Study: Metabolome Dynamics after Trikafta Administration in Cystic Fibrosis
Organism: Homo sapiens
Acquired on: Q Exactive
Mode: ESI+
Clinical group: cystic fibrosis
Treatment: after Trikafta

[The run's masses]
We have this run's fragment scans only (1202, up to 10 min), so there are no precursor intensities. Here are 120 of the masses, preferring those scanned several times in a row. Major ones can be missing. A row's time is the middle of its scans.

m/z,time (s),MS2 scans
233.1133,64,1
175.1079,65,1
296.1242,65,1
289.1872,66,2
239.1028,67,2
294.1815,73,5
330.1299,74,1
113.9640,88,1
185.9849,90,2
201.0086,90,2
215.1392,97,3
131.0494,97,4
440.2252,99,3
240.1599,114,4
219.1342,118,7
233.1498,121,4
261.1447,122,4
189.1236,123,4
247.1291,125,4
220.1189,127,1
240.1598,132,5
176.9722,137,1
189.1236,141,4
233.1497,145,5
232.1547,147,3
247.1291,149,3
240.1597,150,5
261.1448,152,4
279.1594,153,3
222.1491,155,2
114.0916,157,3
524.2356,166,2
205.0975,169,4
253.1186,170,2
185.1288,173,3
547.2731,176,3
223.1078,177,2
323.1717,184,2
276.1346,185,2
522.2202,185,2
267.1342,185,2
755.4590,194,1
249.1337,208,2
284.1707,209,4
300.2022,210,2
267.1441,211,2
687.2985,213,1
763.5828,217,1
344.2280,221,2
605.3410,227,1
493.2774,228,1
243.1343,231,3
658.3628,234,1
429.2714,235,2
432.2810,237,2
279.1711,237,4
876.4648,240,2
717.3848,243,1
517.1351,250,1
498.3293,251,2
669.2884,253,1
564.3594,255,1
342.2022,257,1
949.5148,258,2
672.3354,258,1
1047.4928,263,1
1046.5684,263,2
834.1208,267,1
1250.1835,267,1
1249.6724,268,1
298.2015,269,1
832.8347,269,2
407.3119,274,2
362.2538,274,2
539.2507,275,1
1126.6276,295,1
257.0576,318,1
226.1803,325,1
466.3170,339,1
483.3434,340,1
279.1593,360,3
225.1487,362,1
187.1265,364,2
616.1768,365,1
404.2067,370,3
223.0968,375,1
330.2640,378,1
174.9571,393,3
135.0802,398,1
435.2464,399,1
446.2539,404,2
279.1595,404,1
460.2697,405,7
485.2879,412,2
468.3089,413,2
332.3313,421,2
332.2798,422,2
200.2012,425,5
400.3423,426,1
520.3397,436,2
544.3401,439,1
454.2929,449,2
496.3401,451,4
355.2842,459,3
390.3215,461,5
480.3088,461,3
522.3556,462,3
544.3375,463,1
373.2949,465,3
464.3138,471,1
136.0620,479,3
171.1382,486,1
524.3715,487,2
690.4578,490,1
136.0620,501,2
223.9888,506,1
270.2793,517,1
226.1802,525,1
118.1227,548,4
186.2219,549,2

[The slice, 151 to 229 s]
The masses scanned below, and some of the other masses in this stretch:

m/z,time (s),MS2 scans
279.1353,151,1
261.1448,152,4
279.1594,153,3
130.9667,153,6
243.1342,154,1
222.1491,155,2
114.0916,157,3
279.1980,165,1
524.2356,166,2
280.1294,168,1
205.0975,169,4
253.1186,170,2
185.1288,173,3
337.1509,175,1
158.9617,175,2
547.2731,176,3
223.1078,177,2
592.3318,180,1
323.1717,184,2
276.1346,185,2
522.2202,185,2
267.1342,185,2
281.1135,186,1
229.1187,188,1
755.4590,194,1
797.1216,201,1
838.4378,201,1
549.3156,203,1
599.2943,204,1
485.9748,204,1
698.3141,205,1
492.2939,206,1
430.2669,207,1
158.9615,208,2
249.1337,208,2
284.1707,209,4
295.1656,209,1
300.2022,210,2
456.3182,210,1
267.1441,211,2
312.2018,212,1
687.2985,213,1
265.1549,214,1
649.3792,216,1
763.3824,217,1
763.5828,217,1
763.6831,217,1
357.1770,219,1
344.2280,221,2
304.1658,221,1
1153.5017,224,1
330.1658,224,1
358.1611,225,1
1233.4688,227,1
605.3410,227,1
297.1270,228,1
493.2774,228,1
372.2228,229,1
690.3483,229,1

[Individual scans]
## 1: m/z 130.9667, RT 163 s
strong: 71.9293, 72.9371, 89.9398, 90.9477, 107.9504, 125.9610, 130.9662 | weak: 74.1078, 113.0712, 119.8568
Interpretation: Likely inorganic or metal-containing ion.

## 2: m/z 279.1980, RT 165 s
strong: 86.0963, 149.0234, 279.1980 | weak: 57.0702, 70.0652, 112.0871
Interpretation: Low-mass fragments fit 70.0652 C4H8N+. Formula: undetermined. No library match.

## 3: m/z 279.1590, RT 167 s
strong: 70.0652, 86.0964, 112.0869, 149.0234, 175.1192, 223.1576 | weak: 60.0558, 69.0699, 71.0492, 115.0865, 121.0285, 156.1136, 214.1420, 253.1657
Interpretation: Low-mass fragments fit 156.1136 C7H14N3O+, 115.0865 C5H11N2O+, 112.0869 C5H10N3+, 86.0964 C5H12N+, 70.0652 C4H8N+, 69.0699 C5H9+. Formula: undetermined. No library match.

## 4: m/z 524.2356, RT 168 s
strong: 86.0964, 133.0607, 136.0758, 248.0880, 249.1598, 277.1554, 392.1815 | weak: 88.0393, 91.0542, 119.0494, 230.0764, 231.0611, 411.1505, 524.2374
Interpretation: C23H34N5O9+; most likely C23H33N5O9 as [M+H]+. No structure assigned. Likely class: Polypeptides.
Ranked candidates for C23H33N5O9 [M+H]+:
CCC(C)C(N)C(=O)NC(Cc1ccc(O)cc1)C(=O)NC(CC(=O)O)C(=O)NC(CC(N)=O)C(=O)O (in silico) 7%
CC(C)CC(N)C(=O)NC(Cc1ccc(O)cc1)C(=O)NC(CC(=O)O)C(=O)NC(CC(N)=O)C(=O)O (in silico) 6%
not listed 87%
Annotated peaks:
86.0964 C5H12N+
88.0393 C3H6NO2+
91.0542 C7H7+
119.0494 C8H7O+
133.0607 C4H9N2O3+
136.0758 C8H10NO+
230.0764 C8H12N3O5+
231.0611 C8H11N2O6+
248.0880 C8H14N3O6+
249.1598 C14H21N2O2+
277.1554 C15H21N2O3+
392.1815 C19H26N3O6+
411.1505 C17H23N4O8+
524.2374 precursor

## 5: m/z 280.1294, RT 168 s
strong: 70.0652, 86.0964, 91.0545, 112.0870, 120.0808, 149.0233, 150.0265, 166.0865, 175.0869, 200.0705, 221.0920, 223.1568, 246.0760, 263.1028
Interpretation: Likely asparaginyl-phenylalanine, NC(=O)CC(N)C(=O)NC(Cc1ccccc1)C(=O)O or a close isomer (C13H17N3O4, [M+H]+).
Annotated peaks:
70.0652 C4H8N+
86.0964 C5H12N+
91.0545 C7H7+
112.0870 C5H10N3+
120.0808 C8H10N+
149.0233 C8H5O3+
166.0865 C9H12NO2+
175.0869 C10H11N2O+
200.0705 C12H10NO2+
221.0920 C11H13N2O3+ (loss of C2H5NO)
263.1028 C13H15N2O4+ (loss of NH3)

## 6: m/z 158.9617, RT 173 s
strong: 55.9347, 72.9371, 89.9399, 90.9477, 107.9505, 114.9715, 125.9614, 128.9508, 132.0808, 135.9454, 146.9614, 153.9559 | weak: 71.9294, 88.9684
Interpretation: Likely salt cluster ion.

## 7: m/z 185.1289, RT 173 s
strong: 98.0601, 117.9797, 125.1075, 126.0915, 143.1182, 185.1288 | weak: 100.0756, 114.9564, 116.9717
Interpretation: Tentatively N-[3-(2-oxopyrrolidin-1-yl)propyl]acetamide, CC(=O)NCCCN1CCCC1=O (C9H16N2O2, [M+H]+).
Ranked candidates for C9H16N2O2 [M+H]+:
N-[3-(2-oxopyrrolidin-1-yl)propyl]acetamide, CC(=O)NCCCN1CCCC1=O 66%
not listed 34%
Annotated peaks:
98.0601 C5H8NO+ (loss of C4H9NO)
100.0756 C5H10NO+ (loss of C4H7NO)
125.1075 C7H13N2+ (loss of C2H4O2)
126.0915 C7H12NO+ (loss of C2H5NO)
143.1182 C7H15N2O+ (loss of C2H2O)
185.1288 precursor

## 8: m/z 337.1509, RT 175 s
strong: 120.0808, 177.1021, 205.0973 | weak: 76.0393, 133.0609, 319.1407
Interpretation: Tentatively NCC(=O)NC(Cc1ccccc1)C(=O)NCC(=O)NCC(=O)O or a related isomer (C15H20N4O5, [M+H]+).
Annotated peaks:
76.0393 C2H6NO2+
120.0808 C8H10N+
133.0609 C4H9N2O3+
177.1021 C10H13N2O+
205.0973 C11H13N2O2+
319.1407 C15H19N4O4+ (loss of H2O)

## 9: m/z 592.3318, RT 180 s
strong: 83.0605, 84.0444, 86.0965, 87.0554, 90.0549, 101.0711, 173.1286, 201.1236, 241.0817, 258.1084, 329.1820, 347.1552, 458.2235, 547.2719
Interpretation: Low-mass fragments fit 173.1286 C8H17N2O2+, 101.0711 C4H9N2O+, 90.0549 C3H8NO2+, 87.0554 C3H7N2O+, 86.0965 C5H12N+, 84.0444 C4H6NO+, 83.0605 C4H7N2+. Formula: undetermined. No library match.

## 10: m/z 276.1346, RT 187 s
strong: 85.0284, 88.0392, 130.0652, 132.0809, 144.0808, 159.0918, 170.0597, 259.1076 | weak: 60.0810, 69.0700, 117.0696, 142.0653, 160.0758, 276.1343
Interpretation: Likely tryptophylalanine, CC(NC(=O)C(N)Cc1c[nH]c2ccccc12)C(=O)O or a close isomer (C14H17N3O3, [M+H]+).
Annotated peaks:
85.0284 C4H5O2+
88.0392 C3H6NO2+
130.0652 C9H8N+
132.0809 C9H10N+
142.0653 C10H8N+
144.0808 C10H10N+
159.0918 C10H11N2+
160.0758 C10H10NO+
170.0597 C11H8NO+
259.1076 C14H15N2O3+ (loss of NH3)
276.1343 precursor

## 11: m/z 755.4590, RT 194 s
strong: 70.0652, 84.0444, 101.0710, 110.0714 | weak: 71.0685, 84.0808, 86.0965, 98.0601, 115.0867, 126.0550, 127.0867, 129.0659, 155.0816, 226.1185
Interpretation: Low-mass fragments fit 129.0659 C5H9N2O2+, 127.0867 C6H11N2O+, 115.0867 C5H11N2O+, 110.0714 C5H8N3+, 101.0710 C4H9N2O+, 98.0601 C5H8NO+, 86.0965 C5H12N+, 84.0444 C4H6NO+, 70.0652 C4H8N+. Formula: undetermined. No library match.

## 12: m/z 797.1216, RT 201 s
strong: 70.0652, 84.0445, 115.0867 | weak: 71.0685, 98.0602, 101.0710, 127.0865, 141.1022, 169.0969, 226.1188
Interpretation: Low-mass fragments fit 115.0867 C5H11N2O+, 101.0710 C4H9N2O+, 84.0445 C4H6NO+, 70.0652 C4H8N+. Formula: undetermined. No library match.

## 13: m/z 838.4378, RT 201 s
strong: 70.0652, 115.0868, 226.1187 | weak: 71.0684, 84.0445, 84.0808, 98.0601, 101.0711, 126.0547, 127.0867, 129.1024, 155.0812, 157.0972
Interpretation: Low-mass fragments fit 157.0972 C7H13N2O2+, 129.1024 C6H13N2O+, 115.0868 C5H11N2O+, 101.0711 C4H9N2O+, 98.0601 C5H8NO+, 84.0808 C5H10N+, 84.0445 C4H6NO+, 70.0652 C4H8N+. Formula: undetermined. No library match.

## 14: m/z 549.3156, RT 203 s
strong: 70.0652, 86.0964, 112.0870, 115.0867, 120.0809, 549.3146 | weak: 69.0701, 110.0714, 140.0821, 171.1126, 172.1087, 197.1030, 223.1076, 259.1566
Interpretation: Low-mass fragments fit 171.1126 C8H15N2O2+, 140.0821 C6H10N3O+, 120.0809 C8H10N+, 115.0867 C5H11N2O+, 112.0870 C5H10N3+, 110.0714 C5H8N3+, 86.0964 C5H12N+, 70.0652 C4H8N+, 69.0701 C5H9+. Formula: undetermined. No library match.

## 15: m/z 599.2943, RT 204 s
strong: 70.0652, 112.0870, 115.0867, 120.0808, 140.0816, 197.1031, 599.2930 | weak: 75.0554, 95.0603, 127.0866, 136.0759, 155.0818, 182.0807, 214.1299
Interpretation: Low-mass fragments fit 155.0818 C7H11N2O2+, 140.0816 C6H10N3O+, 136.0759 C8H10NO+, 127.0866 C6H11N2O+, 120.0808 C8H10N+, 115.0867 C5H11N2O+, 112.0870 C5H10N3+, 95.0603 C5H7N2+, 75.0554 C2H7N2O+, 70.0652 C4H8N+. Formula: undetermined. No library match.

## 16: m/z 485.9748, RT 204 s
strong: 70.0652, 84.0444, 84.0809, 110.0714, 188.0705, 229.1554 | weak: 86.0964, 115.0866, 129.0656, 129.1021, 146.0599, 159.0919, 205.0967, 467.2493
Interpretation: Low-mass fragments fit 129.1021 C6H13N2O+, 129.0656 C5H9N2O2+, 115.0866 C5H11N2O+, 110.0714 C5H8N3+, 86.0964 C5H12N+, 84.0809 C5H10N+, 84.0444 C4H6NO+, 70.0652 C4H8N+. Formula: undetermined. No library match.

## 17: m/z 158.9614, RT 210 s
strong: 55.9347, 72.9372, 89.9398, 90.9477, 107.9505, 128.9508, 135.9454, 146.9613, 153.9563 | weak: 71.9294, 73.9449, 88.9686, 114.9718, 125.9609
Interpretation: Likely salt cluster ion.

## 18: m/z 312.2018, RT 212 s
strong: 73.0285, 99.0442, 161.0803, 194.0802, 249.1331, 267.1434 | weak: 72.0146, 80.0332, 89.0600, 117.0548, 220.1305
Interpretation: Tentatively CCOC(=O)CCOCCOCCOCCOCCO or a related isomer (C13H26O7, [M+NH4]+).
Ranked candidates for C13H26O7 [M+NH4]+:
CCOC(=O)CCOCCOCCOCCOCCO 35%
CCOCCOCCOCCOCCOCCC(=O)O 24%
not listed 41%
Annotated peaks:
73.0285 C3H5O2+
89.0600 C4H9O2+
99.0442 C5H7O2+
117.0548 C5H9O3+
161.0803 C7H13O4+
249.1331 C11H21O6+
267.1434 C11H23O7+ (loss of C2H7N)

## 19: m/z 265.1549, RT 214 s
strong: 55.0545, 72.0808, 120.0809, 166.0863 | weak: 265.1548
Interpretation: Likely Valylphenylalanine, CC(C)C(N)C(=O)NC(Cc1ccccc1)C(=O)O or a close isomer (C14H20N2O3, [M+H]+).
Annotated peaks:
55.0545 C4H7+
72.0808 C4H10N+
120.0809 C8H10N+
166.0863 C9H12NO2+ (loss of C5H9NO)
265.1548 precursor

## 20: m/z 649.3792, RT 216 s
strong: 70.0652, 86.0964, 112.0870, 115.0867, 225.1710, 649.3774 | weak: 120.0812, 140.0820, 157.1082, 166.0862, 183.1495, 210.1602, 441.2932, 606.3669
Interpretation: Low-mass fragments fit 157.1082 C6H13N4O+, 140.0820 C6H10N3O+, 120.0812 C8H10N+, 115.0867 C5H11N2O+, 112.0870 C5H10N3+, 86.0964 C5H12N+, 70.0652 C4H8N+. Formula: undetermined. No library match.

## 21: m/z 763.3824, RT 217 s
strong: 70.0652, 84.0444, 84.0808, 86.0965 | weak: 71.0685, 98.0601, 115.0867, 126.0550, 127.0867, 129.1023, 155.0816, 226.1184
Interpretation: Low-mass fragments fit 129.1023 C6H13N2O+, 127.0867 C6H11N2O+, 115.0867 C5H11N2O+, 98.0601 C5H8NO+, 86.0965 C5H12N+, 84.0808 C5H10N+, 84.0444 C4H6NO+, 70.0652 C4H8N+. Formula: undetermined. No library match.

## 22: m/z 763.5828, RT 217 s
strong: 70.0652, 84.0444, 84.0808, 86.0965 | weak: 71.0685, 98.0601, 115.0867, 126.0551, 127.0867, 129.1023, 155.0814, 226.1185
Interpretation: Low-mass fragments fit 129.1023 C6H13N2O+, 127.0867 C6H11N2O+, 115.0867 C5H11N2O+, 98.0601 C5H8NO+, 86.0965 C5H12N+, 84.0808 C5H10N+, 84.0444 C4H6NO+, 70.0652 C4H8N+. Formula: undetermined. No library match.

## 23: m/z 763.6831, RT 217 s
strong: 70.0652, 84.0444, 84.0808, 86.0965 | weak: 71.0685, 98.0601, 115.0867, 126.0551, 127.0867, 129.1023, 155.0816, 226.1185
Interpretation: Low-mass fragments fit 129.1023 C6H13N2O+, 127.0867 C6H11N2O+, 115.0867 C5H11N2O+, 98.0601 C5H8NO+, 86.0965 C5H12N+, 84.0808 C5H10N+, 84.0444 C4H6NO+, 70.0652 C4H8N+. Formula: undetermined. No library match.

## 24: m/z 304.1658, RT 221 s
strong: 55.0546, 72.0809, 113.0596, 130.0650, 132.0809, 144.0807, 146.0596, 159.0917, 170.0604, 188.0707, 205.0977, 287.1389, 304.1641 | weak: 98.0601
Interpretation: Likely tryptophylvaline, CC(C)C(NC(=O)C(N)Cc1c[nH]c2ccccc12)C(=O)O or a close isomer (C16H21N3O3, [M+H]+).
Annotated peaks:
55.0546 C4H7+
72.0809 C4H10N+
98.0601 C5H8NO+
113.0596 C6H9O2+
130.0650 C9H8N+
132.0809 C9H10N+
144.0807 C10H10N+
146.0596 C9H8NO+
159.0917 C10H11N2+
170.0604 C11H8NO+
188.0707 C11H10NO2+
205.0977 C11H13N2O2+ (loss of C5H9NO)
287.1389 C16H19N2O3+ (loss of NH3)
304.1641 precursor

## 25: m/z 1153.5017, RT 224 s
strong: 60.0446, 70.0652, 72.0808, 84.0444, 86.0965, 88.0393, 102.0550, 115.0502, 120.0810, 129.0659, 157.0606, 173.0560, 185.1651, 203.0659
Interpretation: Tentative composition C48H73N12O21+.
Annotated peaks:
60.0446 C2H6NO+
70.0652 C4H8N+
72.0808 C4H10N+
84.0444 C4H6NO+
86.0965 C5H12N+
88.0393 C3H6NO2+
102.0550 C4H8NO2+
115.0502 C4H7N2O2+
120.0810 C8H10N+
129.0659 C5H9N2O2+
157.0606 C6H9N2O3+
173.0560 C6H9N2O4+
185.1651 C10H21N2O+
203.0659 C7H11N2O5+

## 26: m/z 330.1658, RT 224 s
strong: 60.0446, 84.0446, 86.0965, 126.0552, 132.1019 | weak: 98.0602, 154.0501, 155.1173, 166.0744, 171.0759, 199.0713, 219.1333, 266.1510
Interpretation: C14H24N3O6+; most likely C14H23N3O6 as [M+H]+. No structure assigned.
Ranked candidates for C14H23N3O6 [M+H]+:
CC(C)CC(NC(=O)C(CO)NC(=O)C1CCC(=O)N1)C(=O)O (in silico) 7%
CCC(C)C(NC(=O)C(CO)NC(=O)C1CCC(=O)N1)C(=O)O (in silico) 7%
not listed 86%
Annotated peaks:
60.0446 C2H6NO+
84.0446 C4H6NO+
86.0965 C5H12N+
98.0602 C5H8NO+
126.0552 C6H8NO2+
132.1019 C6H14NO2+
155.1173 C8H15N2O+
171.0759 C7H11N2O3+
199.0713 C8H11N2O4+
219.1333 C9H19N2O4+

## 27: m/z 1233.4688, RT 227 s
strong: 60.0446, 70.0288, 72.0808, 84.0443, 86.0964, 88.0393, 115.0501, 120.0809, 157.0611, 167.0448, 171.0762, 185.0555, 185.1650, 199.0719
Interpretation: Low-mass fragments fit 171.0762 C7H11N2O3+, 157.0611 C6H9N2O3+, 120.0809 C8H10N+, 115.0501 C4H7N2O2+, 88.0393 C3H6NO2+, 86.0964 C5H12N+, 84.0443 C4H6NO+, 72.0808 C4H10N+, 70.0288 C3H4NO+, 60.0446 C2H6NO+. Formula: undetermined. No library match.

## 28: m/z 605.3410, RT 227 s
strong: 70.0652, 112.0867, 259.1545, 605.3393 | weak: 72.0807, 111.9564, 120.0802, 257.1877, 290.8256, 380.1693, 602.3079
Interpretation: C28H45N8O7+; most likely C28H44N8O7 as [M+H]+. No structure assigned. Likely class: Polypeptides. This scan alone may not settle the call.
Ranked candidates for C28H44N8O7 [M+H]+:
CC(C)C(NC(=O)C(CO)NC(=O)C1CCCN1C(=O)C(Cc1ccccc1)NC(=O)C(N)CCCNC(=N)N)C(=O)O (in silico) 17%
not listed 83%
Annotated peaks:
70.0652 C4H8N+
72.0807 C4H10N+
112.0867 C5H10N3+
120.0802 C8H10N+
605.3393 precursor

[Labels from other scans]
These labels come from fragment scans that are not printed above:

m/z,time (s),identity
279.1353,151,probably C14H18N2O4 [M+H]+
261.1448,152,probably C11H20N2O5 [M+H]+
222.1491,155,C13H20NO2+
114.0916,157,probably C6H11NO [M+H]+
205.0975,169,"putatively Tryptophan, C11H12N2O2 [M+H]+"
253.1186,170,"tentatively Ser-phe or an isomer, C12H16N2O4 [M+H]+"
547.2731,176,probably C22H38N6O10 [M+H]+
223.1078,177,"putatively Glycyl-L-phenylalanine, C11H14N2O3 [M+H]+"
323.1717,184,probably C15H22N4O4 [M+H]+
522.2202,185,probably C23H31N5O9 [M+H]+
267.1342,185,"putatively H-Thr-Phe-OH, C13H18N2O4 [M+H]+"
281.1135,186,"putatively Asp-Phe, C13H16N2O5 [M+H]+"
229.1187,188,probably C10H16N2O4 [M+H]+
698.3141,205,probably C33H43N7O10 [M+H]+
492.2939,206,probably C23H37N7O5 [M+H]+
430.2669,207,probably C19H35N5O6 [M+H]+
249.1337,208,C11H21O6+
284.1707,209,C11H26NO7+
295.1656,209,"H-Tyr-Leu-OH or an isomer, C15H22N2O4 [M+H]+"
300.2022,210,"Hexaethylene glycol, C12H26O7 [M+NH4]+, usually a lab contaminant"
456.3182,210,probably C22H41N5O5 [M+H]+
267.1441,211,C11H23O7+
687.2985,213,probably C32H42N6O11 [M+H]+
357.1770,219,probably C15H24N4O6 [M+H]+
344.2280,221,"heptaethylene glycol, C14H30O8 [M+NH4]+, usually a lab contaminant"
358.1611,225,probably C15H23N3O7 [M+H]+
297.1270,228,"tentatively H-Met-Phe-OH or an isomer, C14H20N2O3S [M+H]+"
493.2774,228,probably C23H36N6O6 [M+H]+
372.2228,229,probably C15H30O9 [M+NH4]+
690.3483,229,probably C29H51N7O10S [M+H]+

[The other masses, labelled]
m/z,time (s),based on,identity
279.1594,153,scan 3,not assigned
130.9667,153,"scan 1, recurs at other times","probably an inorganic or metal-containing ion (perhaps background, or a peak's tail)"
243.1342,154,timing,probably [M+H-H2O]+ of the molecule that gives 261.1448 (C11H20N2O5)
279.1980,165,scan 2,not assigned
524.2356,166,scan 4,probably C23H33N5O9 [M+H]+
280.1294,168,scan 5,"likely asparaginyl-phenylalanine or an isomer, C13H17N3O4 [M+H]+"
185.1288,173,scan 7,"tentatively N-[3-(2-oxopyrrolidin-1-yl)propyl]acetamide, C9H16N2O2 [M+H]+"
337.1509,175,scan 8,"tentatively NCC(=O)NC(Cc1ccccc1)C(=O)NCC(=O)NCC(=O)O or an isomer, C15H20N4O5 [M+H]+"
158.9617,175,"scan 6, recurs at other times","probably a salt cluster ion (perhaps background, or a peak's tail)"
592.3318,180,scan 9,not assigned
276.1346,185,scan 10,"likely tryptophylalanine or an isomer, C14H17N3O3 [M+H]+"
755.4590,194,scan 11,not assigned
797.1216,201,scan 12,not assigned
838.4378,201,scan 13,not assigned
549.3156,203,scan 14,not assigned
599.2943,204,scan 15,not assigned
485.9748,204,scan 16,not assigned
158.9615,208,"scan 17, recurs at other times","probably a salt cluster ion (perhaps background, or a peak's tail)"
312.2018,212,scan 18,"tentatively CCOC(=O)CCOCCOCCOCCOCCO or an isomer, C13H26O7 [M+NH4]+, usually a lab contaminant"
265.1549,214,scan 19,"likely Valylphenylalanine or an isomer, C14H20N2O3 [M+H]+"
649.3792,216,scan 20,not assigned
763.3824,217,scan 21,not assigned
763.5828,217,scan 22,not assigned
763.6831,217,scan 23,not assigned
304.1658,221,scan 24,"likely tryptophylvaline or an isomer, C16H21N3O3 [M+H]+"
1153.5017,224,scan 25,tentatively C48H73N12O21+
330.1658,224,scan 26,probably C14H23N3O6 [M+H]+
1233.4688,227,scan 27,not assigned
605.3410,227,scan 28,probably C28H44N8O7 [M+H]+

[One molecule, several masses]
- At 152 s, 2 masses probably come from one molecule, C11H20N2O5: 261.1448 [M+H]+ and 243.1342 [M+H-H2O]+.